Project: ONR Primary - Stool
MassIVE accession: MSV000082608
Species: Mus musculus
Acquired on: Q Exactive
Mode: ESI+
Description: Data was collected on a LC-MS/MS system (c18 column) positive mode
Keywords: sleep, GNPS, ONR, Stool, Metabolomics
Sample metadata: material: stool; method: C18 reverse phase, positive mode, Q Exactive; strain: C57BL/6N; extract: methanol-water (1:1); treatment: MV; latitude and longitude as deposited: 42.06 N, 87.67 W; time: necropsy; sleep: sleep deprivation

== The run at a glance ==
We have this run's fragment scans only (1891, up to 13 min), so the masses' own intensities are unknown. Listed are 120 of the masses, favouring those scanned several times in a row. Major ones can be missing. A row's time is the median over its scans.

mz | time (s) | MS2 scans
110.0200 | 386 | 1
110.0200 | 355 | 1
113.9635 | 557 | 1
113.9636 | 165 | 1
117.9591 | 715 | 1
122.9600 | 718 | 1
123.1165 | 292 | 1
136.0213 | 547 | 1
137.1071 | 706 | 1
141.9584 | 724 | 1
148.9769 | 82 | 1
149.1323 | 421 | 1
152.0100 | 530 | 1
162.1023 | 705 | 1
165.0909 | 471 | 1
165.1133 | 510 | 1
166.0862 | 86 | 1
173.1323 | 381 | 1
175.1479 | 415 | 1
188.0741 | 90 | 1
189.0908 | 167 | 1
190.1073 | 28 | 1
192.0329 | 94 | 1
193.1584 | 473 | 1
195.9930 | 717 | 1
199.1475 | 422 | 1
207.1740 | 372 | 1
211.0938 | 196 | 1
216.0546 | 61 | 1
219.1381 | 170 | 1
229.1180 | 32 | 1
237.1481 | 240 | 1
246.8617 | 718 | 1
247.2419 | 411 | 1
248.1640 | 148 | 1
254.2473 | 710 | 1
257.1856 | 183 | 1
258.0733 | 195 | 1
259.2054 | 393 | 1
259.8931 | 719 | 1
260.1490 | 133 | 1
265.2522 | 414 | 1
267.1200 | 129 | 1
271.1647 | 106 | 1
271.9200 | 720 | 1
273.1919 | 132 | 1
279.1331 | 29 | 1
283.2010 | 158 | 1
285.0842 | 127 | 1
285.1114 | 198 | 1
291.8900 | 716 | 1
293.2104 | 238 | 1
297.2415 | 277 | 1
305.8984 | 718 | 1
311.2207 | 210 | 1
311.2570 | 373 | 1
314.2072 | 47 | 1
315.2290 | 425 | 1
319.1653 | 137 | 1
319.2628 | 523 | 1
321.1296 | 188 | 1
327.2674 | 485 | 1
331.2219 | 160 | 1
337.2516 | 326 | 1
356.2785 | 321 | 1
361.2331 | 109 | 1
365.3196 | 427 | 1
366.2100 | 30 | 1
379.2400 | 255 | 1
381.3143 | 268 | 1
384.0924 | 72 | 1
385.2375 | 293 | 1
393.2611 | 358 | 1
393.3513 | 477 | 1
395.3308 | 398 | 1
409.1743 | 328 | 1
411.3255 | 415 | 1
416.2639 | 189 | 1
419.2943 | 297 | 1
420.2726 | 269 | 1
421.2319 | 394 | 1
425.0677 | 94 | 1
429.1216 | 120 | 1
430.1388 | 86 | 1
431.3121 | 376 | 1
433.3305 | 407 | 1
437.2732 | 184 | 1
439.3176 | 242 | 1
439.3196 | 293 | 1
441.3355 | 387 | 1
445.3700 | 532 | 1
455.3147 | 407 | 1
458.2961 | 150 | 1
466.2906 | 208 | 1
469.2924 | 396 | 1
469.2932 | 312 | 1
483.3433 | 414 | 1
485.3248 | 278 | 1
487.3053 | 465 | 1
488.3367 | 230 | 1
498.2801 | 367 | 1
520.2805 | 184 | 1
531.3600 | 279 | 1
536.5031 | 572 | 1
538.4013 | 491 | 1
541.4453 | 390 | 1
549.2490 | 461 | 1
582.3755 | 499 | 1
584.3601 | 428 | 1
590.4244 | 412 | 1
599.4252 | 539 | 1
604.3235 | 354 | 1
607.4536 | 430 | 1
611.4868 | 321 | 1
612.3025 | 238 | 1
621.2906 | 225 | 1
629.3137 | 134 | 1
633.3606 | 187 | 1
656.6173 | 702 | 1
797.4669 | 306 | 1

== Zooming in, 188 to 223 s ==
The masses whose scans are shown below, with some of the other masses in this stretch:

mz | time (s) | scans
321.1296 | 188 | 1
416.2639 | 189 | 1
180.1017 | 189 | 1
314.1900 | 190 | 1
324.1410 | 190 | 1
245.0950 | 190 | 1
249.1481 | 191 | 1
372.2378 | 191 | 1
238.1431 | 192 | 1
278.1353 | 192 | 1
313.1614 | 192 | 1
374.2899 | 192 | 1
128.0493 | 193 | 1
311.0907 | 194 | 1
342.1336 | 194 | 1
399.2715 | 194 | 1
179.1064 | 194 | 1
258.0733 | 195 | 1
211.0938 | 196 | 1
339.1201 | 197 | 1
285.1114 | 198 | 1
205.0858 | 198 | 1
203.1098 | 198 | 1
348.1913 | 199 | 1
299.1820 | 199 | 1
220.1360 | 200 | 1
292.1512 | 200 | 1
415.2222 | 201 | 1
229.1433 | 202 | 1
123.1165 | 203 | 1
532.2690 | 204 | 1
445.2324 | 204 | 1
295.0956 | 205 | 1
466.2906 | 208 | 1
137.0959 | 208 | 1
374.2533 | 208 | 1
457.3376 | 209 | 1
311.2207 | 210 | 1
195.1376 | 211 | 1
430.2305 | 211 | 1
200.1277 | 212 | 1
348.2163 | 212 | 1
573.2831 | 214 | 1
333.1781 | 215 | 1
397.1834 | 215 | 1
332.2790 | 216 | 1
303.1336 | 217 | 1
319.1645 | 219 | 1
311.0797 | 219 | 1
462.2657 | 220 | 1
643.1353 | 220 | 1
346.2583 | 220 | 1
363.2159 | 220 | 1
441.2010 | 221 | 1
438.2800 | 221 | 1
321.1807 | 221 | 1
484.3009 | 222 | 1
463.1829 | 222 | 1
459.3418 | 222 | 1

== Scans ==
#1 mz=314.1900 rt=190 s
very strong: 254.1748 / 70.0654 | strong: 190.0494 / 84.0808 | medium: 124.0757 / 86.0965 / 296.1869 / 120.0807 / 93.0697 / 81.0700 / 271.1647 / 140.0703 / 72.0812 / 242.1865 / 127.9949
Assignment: By mass alone: 140.0703 C7H10NO2+, 124.0757 C7H10NO+, 120.0807 C8H10N+, 93.0697 C7H9+, 86.0965 C5H12N+, 84.0808 C5H10N+, 81.0700 C6H9+, 72.0812 C4H10N+, 70.0654 C4H8N+. Often a marker: 84.0808 (lysine or pipecolate immonium), 70.0654 (proline immonium); isomers are possible. Formula: undetermined. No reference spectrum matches.

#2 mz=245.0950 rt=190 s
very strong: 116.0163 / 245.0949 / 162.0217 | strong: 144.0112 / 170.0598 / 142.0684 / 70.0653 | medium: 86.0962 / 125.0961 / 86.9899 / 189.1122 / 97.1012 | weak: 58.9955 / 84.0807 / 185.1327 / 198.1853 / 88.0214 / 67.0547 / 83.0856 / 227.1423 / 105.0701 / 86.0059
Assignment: C10H17N2O3S+; most likely C10H16N2O3S as [M+H]+. No structure assigned. Confidence 0.83. Likely class: Carboxylic acids and derivatives.
Peak formulas, by exact mass: 58.9955 C2H3S+; 70.0653 C4H8N+; 84.0807 C5H10N+; 86.0962 C5H12N+; 86.9899 C3H3OS+; 97.1012 C7H13+; 116.0163 C4H6NOS+; 125.0961 C8H13O+; 142.0684 C7H12NS+; 144.0112 C5H6NO2S+; 162.0217 C5H8NO3S+; 245.0949 precursor

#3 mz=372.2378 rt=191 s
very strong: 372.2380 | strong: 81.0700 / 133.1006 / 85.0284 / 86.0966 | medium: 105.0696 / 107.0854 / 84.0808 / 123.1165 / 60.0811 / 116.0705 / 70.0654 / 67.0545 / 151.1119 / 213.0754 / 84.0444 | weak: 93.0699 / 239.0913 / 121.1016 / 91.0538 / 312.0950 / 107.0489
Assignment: Level 3: CAR 12:2;O2 | C19H33NO6 | [M+H]+.
Peak formulas, by exact mass: 60.0811 C3H10N+; 67.0545 C5H7+; 70.0654 C4H8N+; 81.0700 C6H9+; 84.0444 C4H6NO+; 84.0808 C5H10N+; 85.0284 C4H5O2+; 86.0966 C5H12N+; 91.0538 C7H7+; 93.0699 C7H9+; 105.0696 C8H9+; 107.0489 C7H7O+; 107.0854 C8H11+; 116.0705 C5H10NO2+; 121.1016 C9H13+; 123.1165 C9H15+; 133.1006 C10H13+; 151.1119 C10H15O+; 213.0754 C10H13O5+; 372.2380 precursor

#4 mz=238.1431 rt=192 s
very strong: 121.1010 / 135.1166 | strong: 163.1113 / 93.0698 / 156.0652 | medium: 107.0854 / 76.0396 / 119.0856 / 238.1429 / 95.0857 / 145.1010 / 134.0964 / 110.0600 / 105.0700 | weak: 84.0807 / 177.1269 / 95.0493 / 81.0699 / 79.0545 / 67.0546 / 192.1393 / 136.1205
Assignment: Composition C13H20NO3+; not identified further. Confidence 0.99. Likely class: Carboxylic acids and derivatives.
Peak formulas, by exact mass: 76.0396 C2H6NO2+; 84.0807 C5H10N+; 93.0698 C7H9+; 95.0857 C7H11+; 105.0700 C8H9+; 107.0854 C8H11+; 110.0600 C6H8NO+; 119.0856 C9H11+; 121.1010 C9H13+; 134.0964 C9H12N+; 135.1166 C10H15+; 145.1010 C11H13+; 156.0652 C7H10NO3+; 163.1113 C11H15O+; 177.1269 C12H17O+; 238.1429 precursor

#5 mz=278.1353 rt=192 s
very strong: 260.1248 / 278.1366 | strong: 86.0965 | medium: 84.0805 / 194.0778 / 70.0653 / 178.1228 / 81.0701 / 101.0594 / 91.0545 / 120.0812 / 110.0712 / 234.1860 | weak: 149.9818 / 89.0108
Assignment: C13H21NNaO4+; most likely C13H21NO4 as [M+Na]+. No structure assigned. Confidence 0.80.
Peak formulas, by exact mass: 70.0653 C4H8N+; 81.0701 C6H9+; 84.0805 C5H10N+; 86.0965 C5H12N+; 91.0545 C7H7+; 101.0594 C5H9O2+; 120.0812 C8H10N+; 178.1228 C11H16NO+; 194.0778 C8H13NNaO3+; 260.1248 C13H19NNaO3+; 278.1366 precursor

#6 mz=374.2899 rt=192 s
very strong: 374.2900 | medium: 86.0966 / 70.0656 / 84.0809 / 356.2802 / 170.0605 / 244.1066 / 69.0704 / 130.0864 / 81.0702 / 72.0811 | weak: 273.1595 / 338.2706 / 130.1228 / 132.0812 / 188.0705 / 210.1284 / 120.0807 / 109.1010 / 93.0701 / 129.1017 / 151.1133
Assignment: Ion formula probably C20H40NO5+. Confidence 0.84.
Peak formulas, by exact mass: 69.0704 C5H9+; 70.0656 C4H8N+; 72.0811 C4H10N+; 81.0702 C6H9+; 84.0809 C5H10N+; 86.0966 C5H12N+; 93.0701 C7H9+; 109.1010 C8H13+; 120.0807 C8H10N+; 130.0864 C6H12NO2+; 130.1228 C7H16NO+; 132.0812 C9H10N+; 356.2802 C20H38NO4+; 374.2900 precursor
Ranked candidates: CC1CN(C)C(C)C(O)C(C)(O)C(C)OC(=O)C(C)CCCC(C)(O)C1 as [M+H]+ 0.05; PGF1alpha (LMFA03010137), CCCCCC(O)C=CC1C(O)CC(O)C1CCCCCCC(=O)O as [M+NH4]+ 0.04; CC1CC(C)C(=O)OCC(C)(O)C(O)C(C)N(C)CC(C)CC(C)(O)C1 as [M+H]+ 0.03; CCC1OC(=O)C(C)CCCC(O)CC(C)CN(C)C(C)C(O)C1(C)O as [M+H]+ 0.03; none of these 0.85

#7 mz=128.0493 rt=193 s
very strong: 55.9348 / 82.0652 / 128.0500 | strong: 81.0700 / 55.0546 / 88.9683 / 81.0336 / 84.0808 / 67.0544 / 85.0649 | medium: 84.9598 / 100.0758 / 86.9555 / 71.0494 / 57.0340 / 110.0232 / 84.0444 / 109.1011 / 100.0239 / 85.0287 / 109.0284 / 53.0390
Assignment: Composition C9H6N+; not identified further. This ion alone may not settle the call.

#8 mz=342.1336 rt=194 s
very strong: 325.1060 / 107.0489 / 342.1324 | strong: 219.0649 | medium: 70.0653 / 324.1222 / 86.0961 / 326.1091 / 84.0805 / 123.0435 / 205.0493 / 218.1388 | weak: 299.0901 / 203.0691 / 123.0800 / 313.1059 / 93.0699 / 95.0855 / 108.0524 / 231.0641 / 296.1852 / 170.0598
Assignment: Composition C19H20NO5+; not identified further. Confidence 0.93.
Peak formulas, by exact mass: 70.0653 C4H8N+; 84.0805 C5H10N+; 86.0961 C5H12N+; 107.0489 C7H7O+; 123.0435 C7H7O2+; 205.0493 C11H9O4+; 219.0649 C12H11O4+; 299.0901 C17H15O5+; 324.1222 C19H18NO4+; 325.1060 C19H17O5+; 342.1324 precursor

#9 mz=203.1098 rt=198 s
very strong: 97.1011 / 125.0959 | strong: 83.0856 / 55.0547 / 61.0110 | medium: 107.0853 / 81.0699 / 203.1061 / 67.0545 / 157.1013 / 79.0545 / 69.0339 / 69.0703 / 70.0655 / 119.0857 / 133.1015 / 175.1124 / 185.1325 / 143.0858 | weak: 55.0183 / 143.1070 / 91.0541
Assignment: Composition C10H19O2S+; not identified further. Confidence 0.98.
Peak formulas, by exact mass: 55.0183 C3H3O+; 55.0547 C4H7+; 61.0110 C2H5S+; 67.0545 C5H7+; 69.0339 C4H5O+; 69.0703 C5H9+; 79.0545 C6H7+; 81.0699 C6H9+; 83.0856 C6H11+; 97.1011 C7H13+; 107.0853 C8H11+; 119.0857 C9H11+; 125.0959 C8H13O+; 133.1015 C10H13+

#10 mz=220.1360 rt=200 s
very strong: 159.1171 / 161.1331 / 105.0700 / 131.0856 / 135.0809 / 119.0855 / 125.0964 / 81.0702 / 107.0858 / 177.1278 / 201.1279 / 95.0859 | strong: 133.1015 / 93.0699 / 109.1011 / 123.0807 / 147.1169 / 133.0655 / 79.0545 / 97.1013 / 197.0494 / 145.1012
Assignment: Ion formula probably C10H22NO2S+. The call may need more than this one scan. Confidence 0.68.
Peak formulas, by exact mass: 79.0545 C6H7+; 81.0702 C6H9+; 93.0699 C7H9+; 95.0859 C7H11+; 97.1013 C7H13+; 105.0700 C8H9+; 107.0858 C8H11+; 109.1011 C8H13+; 119.0855 C9H11+; 123.0807 C8H11O+; 125.0964 C8H13O+; 133.1015 C10H13+

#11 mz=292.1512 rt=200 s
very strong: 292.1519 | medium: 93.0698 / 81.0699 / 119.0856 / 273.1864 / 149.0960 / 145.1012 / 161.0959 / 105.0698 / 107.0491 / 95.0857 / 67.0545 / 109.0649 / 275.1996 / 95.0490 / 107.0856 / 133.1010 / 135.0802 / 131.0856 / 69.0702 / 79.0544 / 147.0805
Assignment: By mass alone: 149.0960 C10H13O+, 135.0802 C9H11O+, 133.1010 C10H13+, 119.0856 C9H11+, 109.0649 C7H9O+, 107.0856 C8H11+, 107.0491 C7H7O+, 105.0698 C8H9+, 95.0857 C7H11+, 95.0490 C6H7O+, 93.0698 C7H9+, 81.0699 C6H9+, 79.0544 C6H7+, 69.0702 C5H9+, 67.0545 C5H7+. Formula: undetermined. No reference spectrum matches.

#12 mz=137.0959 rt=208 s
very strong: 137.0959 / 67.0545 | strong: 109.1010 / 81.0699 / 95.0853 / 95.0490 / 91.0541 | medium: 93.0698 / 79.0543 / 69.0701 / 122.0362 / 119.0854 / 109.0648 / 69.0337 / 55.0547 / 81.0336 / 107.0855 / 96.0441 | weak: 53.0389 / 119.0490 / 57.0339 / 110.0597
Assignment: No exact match. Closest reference: Myrtenal, CC1(C)C2CC=C(C=O)C1C2 ([M+H]+ 151.1117), shifted by -14.0157 (-CH2). (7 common, 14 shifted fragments) So [M+H]+ of C9H12O. Most simply one CH2 fewer (demethylated form or lower homolog), position undetermined. The formula is firmer than the structure.
Peak formulas, by exact mass: 53.0389 C4H5+; 55.0547 C4H7+; 57.0339 C3H5O+; 67.0545 C5H7+; 69.0337 C4H5O+; 69.0701 C5H9+; 79.0543 C6H7+; 81.0336 C5H5O+; 81.0699 C6H9+; 91.0541 C7H7+; 93.0698 C7H9+; 95.0490 C6H7O+; 95.0853 C7H11+; 107.0855 C8H11+; 109.0648 C7H9O+; 109.1010 C8H13+; 119.0854 C9H11+; 137.0959 precursor

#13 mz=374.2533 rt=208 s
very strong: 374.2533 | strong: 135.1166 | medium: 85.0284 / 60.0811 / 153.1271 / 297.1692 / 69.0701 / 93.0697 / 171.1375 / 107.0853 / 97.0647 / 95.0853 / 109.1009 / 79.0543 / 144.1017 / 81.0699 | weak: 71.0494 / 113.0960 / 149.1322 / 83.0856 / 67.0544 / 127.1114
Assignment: Level 3: CAR 12:1;O2 | C19H35NO6 | [M+H]+.
Peak formulas, by exact mass: 60.0811 C3H10N+; 67.0544 C5H7+; 69.0701 C5H9+; 71.0494 C4H7O+; 79.0543 C6H7+; 81.0699 C6H9+; 83.0856 C6H11+; 85.0284 C4H5O2+; 93.0697 C7H9+; 95.0853 C7H11+; 97.0647 C6H9O+; 107.0853 C8H11+; 109.1009 C8H13+; 113.0960 C7H13O+; 127.1114 C8H15O+; 135.1166 C10H15+; 144.1017 C7H14NO2+; 149.1322 C11H17+; 153.1271 C10H17O+; 171.1375 C10H19O2+; 297.1692 C16H25O5+; 374.2533 precursor

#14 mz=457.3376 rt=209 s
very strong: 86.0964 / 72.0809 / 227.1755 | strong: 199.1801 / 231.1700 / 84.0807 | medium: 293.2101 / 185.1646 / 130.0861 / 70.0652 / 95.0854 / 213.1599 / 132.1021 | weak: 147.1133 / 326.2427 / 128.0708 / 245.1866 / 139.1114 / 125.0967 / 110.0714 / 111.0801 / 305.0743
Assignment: C23H45N4O5+; most likely C23H44N4O5 as [M+H]+. No structure assigned. Confidence 0.97.
Peak formulas, by exact mass: 70.0652 C4H8N+; 72.0809 C4H10N+; 84.0807 C5H10N+; 86.0964 C5H12N+; 95.0854 C7H11+; 130.0861 C6H12NO2+; 132.1021 C6H14NO2+; 147.1133 C6H15N2O2+; 185.1646 C10H21N2O+; 199.1801 C11H23N2O+; 213.1599 C11H21N2O2+; 227.1755 C12H23N2O2+; 231.1700 C11H23N2O3+; 293.2101 C18H29O3+

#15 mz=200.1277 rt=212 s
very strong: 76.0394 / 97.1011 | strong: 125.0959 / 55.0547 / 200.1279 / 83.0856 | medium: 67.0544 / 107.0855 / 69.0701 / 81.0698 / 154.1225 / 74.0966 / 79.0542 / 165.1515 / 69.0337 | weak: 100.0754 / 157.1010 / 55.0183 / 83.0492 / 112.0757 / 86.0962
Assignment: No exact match. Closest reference: 3-hydroxynonanoyl glycine, CCCCCCC(O)CC(=O)NCC(=O)O ([M+H-H2O]+ 214.1438), shifted by -14.0157 (-CH2). (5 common, 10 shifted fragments) Ion formula C10H18NO3+. The link is tentative.
Peak formulas, by exact mass: 55.0183 C3H3O+; 55.0547 C4H7+; 67.0544 C5H7+; 69.0337 C4H5O+; 69.0701 C5H9+; 76.0394 C2H6NO2+; 79.0542 C6H7+; 81.0698 C6H9+; 83.0492 C5H7O+; 83.0856 C6H11+; 86.0962 C5H12N+; 97.1011 C7H13+; 107.0855 C8H11+; 112.0757 C6H10NO+; 125.0959 C8H13O+; 154.1225 C9H16NO+; 200.1279 precursor

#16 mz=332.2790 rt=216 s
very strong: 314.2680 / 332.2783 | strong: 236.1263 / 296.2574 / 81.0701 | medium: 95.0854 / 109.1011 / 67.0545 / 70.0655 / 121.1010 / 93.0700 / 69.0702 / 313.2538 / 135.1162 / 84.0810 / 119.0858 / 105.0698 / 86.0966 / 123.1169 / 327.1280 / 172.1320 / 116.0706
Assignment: Ion formula probably C18H38NO4+. Confidence 0.89.
Peak formulas, by exact mass: 67.0545 C5H7+; 69.0702 C5H9+; 70.0655 C4H8N+; 81.0701 C6H9+; 84.0810 C5H10N+; 86.0966 C5H12N+; 93.0700 C7H9+; 95.0854 C7H11+; 105.0698 C8H9+; 109.1011 C8H13+; 116.0706 C5H10NO2+; 119.0858 C9H11+; 121.1010 C9H13+; 123.1169 C9H15+; 135.1162 C10H15+; 296.2574 C18H34NO2+; 314.2680 C18H36NO3+; 332.2783 precursor

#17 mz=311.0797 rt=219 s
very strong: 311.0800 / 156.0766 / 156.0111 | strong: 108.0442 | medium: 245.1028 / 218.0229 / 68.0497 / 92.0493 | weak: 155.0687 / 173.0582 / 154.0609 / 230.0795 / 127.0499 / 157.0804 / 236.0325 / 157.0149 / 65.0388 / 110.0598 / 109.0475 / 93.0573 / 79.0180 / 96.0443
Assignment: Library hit: Sulfadimethoxine; C12H14N4O4S; [M+H]+; COc1cc(NS(=O)(=O)c2ccc(N)cc2)nc(OC)n1. Could also be Sulfadoxine (COc1ncnc(NS(=O)(=O)c2ccc(N)cc2)c1OC). Class: Benzene and substituted derivatives.
Peak formulas, by exact mass: 65.0388 C5H5+; 92.0493 C6H6N+; 108.0442 C6H6NO+; 110.0598 C6H8NO+; 127.0499 C5H7N2O2+; 154.0609 C6H8N3O2+; 156.0111 C6H6NO2S+; 156.0766 C6H10N3O2+; 218.0229 C6H8N3O4S+; 245.1028 C12H13N4O2+; 311.0800 precursor

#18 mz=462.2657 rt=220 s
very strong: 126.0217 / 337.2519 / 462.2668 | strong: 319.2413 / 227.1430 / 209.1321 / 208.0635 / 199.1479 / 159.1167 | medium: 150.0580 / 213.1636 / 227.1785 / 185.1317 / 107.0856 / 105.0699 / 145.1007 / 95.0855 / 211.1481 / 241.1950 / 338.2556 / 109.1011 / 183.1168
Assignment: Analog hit: Taurodeoxycholic acid | CC(CCC(=O)NCCS(=O)(=O)O)C1CCC2C3CCC4CC(O)CCC4(C)C3CC(O)C12C | [M+H-2H2O]+ | delta -2.0157 | -H2. 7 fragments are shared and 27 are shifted. Ion formula C26H40NO4S+. The scaffold is a hypothesis.
Peak formulas, by exact mass: 105.0699 C8H9+; 107.0856 C8H11+; 109.1011 C8H13+; 126.0217 C2H8NO3S+; 145.1007 C11H13+; 159.1167 C12H15+; 183.1168 C14H15+; 185.1317 C14H17+; 199.1479 C15H19+; 208.0635 C7H14NO4S+; 209.1321 C16H17+; 211.1481 C16H19+; 213.1636 C16H21+; 227.1430 C16H19O+; 227.1785 C17H23+; 241.1950 C18H25+; 319.2413 C24H31+; 337.2519 C24H33O+; 462.2668 precursor

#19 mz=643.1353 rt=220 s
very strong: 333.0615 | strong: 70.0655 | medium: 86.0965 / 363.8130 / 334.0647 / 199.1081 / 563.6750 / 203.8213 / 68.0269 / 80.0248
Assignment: Comes out with scan 17, and together they fit one molecule, C12H14N4O4S, as [M+H]+ there and [2M+Na]+ here. [2M+Na]+ of C12H14N4O4S, probably Sulfadimethoxine, COc1cc(NS(=O)(=O)c2ccc(N)cc2)nc(OC)n1. Confidence 0.74. Likely class: Benzene and substituted derivatives. This ion alone may not settle the call.
Peak formulas, by exact mass: 70.0655 C4H8N+; 80.0248 C3H2N3+; 86.0965 C5H12N+

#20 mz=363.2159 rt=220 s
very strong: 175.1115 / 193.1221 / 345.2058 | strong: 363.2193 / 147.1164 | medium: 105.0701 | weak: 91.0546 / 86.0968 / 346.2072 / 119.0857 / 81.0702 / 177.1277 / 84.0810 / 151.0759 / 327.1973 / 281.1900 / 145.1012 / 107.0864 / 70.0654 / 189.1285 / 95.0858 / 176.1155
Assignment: Composition C21H31O5+; not identified further. Confidence 1.00.
Peak formulas, by exact mass: 81.0702 C6H9+; 91.0546 C7H7+; 105.0701 C8H9+; 119.0857 C9H11+; 147.1164 C11H15+; 175.1115 C12H15O+; 177.1277 C12H17O+; 193.1221 C12H17O2+; 345.2058 C21H29O4+; 363.2193 precursor
Ranked candidates for C21H30O5 [M+H]+: Poststerone, CC(=O)C1CCC2(O)C3=CC(=O)C4CC(O)C(O)CC4(C)C3CCC12C 0.12; Chaetopenoid D, CCC(C=CC=CC(=O)OC1C=CC2=CC(O)C(O)CC2(C)C1C)CO 0.11; none of these 0.77

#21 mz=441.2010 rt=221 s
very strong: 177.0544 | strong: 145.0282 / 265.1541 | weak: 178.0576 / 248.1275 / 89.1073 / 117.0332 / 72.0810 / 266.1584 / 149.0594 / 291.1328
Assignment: Putatively Diferuloyl putrescine (C24H28N2O6, [M+H]+): COc1cc(C=CC(=O)NCCCCNC(=O)C=Cc2ccc(O)c(OC)c2)ccc1O. Class: Benzenoids / Phenols.
Peak formulas, by exact mass: 117.0332 C8H5O+; 145.0282 C9H5O2+; 149.0594 C9H9O2+ (piece *C=Cc1ccc(O)c(OC)c1); 177.0544 C10H9O3+ feruloyl acylium; 248.1275 C14H18NO3+ (piece *CCCCNC(=O)C=Cc1ccc(O)c(OC)c1); 265.1541 C14H21N2O3+ (piece *NCCCCNC(=O)C=Cc1ccc(O)c(OC)c1)

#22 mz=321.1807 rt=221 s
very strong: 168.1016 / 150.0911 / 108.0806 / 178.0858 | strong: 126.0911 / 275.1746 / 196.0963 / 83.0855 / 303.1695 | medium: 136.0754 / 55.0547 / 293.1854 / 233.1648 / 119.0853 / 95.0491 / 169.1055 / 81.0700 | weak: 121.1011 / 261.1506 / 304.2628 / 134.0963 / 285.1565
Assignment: C17H25N2O4+; most likely C17H24N2O4 as [M+H]+. No structure assigned. Confidence 0.91.
Peak formulas, by exact mass: 55.0547 C4H7+; 81.0700 C6H9+; 83.0855 C6H11+; 95.0491 C6H7O+; 108.0806 C7H10N+; 119.0853 C9H11+; 121.1011 C9H13+; 126.0911 C7H12NO+; 136.0754 C8H10NO+; 150.0911 C9H12NO+; 168.1016 C9H14NO2+; 178.0858 C10H12NO2+; 196.0963 C10H14NO3+; 233.1648 C14H21N2O+; 275.1746 C16H23N2O2+; 293.1854 C16H25N2O3+; 303.1695 C17H23N2O3+

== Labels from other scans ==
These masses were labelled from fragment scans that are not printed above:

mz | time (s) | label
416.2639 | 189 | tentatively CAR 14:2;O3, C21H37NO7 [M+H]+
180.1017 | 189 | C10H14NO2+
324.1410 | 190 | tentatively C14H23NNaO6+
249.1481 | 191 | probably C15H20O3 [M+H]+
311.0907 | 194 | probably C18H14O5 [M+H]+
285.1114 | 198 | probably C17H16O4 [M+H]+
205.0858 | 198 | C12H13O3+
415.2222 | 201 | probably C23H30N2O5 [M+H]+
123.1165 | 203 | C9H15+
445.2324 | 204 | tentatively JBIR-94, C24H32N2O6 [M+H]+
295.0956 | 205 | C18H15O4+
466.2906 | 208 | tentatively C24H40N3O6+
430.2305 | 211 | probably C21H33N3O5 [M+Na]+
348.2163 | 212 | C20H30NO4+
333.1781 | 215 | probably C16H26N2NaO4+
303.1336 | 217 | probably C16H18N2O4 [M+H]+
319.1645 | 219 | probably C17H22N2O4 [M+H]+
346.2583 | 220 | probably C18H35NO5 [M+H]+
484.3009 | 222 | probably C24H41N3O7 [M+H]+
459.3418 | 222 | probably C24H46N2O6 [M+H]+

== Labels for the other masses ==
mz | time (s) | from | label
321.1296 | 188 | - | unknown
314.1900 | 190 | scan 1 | unknown
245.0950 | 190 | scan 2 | probably C10H16N2O3S [M+H]+
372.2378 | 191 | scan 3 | CAR 12:2;O2, C19H33NO6 [M+H]+
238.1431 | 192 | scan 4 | C13H20NO3+
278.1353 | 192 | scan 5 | probably C13H21NO4 [M+Na]+
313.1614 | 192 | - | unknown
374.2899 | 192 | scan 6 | tentatively C20H40NO5+
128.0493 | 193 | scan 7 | probably C9H6N+
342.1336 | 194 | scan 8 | C19H20NO5+
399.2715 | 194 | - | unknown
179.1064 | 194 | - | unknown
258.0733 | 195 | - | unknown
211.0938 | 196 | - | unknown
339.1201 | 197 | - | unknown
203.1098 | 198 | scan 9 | C10H19O2S+
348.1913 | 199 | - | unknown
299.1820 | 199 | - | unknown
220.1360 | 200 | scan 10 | tentatively C10H22NO2S+
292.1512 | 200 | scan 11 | unknown
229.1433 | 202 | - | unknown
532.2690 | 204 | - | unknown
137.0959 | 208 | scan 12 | probably C9H12O [M+H]+
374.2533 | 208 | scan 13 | CAR 12:1;O2, C19H35NO6 [M+H]+
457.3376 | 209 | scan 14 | probably C23H44N4O5 [M+H]+
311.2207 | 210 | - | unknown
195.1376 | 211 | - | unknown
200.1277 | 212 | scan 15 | C10H18NO3+
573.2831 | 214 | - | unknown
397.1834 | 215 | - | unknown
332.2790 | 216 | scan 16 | tentatively C18H38NO4+
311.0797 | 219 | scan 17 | putatively Sulfadimethoxine or an isomer, C12H14N4O4S [M+H]+, often an added standard
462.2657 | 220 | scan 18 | C26H40NO4S+
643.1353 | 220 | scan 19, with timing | probably [2M+Na]+ of the molecule that gives 311.0797 (putatively Sulfadimethoxine or an isomer), often an added standard
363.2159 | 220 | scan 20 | C21H31O5+
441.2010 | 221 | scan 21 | putatively Diferuloyl putrescine, C24H28N2O6 [M+H]+
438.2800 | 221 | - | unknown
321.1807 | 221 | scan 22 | probably C17H24N2O4 [M+H]+
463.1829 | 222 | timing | probably [M+Na]+ of the molecule that gives 441.2010 (putatively Diferuloyl putrescine)

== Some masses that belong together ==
- At 219 s, 2 masses probably come from one molecule, putatively Sulfadimethoxine or an isomer (C12H14N4O4S), often an added standard: 311.0797 [M+H]+ and 643.1353 [2M+Na]+.
- At 221 s, 2 masses probably come from one molecule, putatively Diferuloyl putrescine (C24H28N2O6): 441.2010 [M+H]+ and 463.1829 [M+Na]+.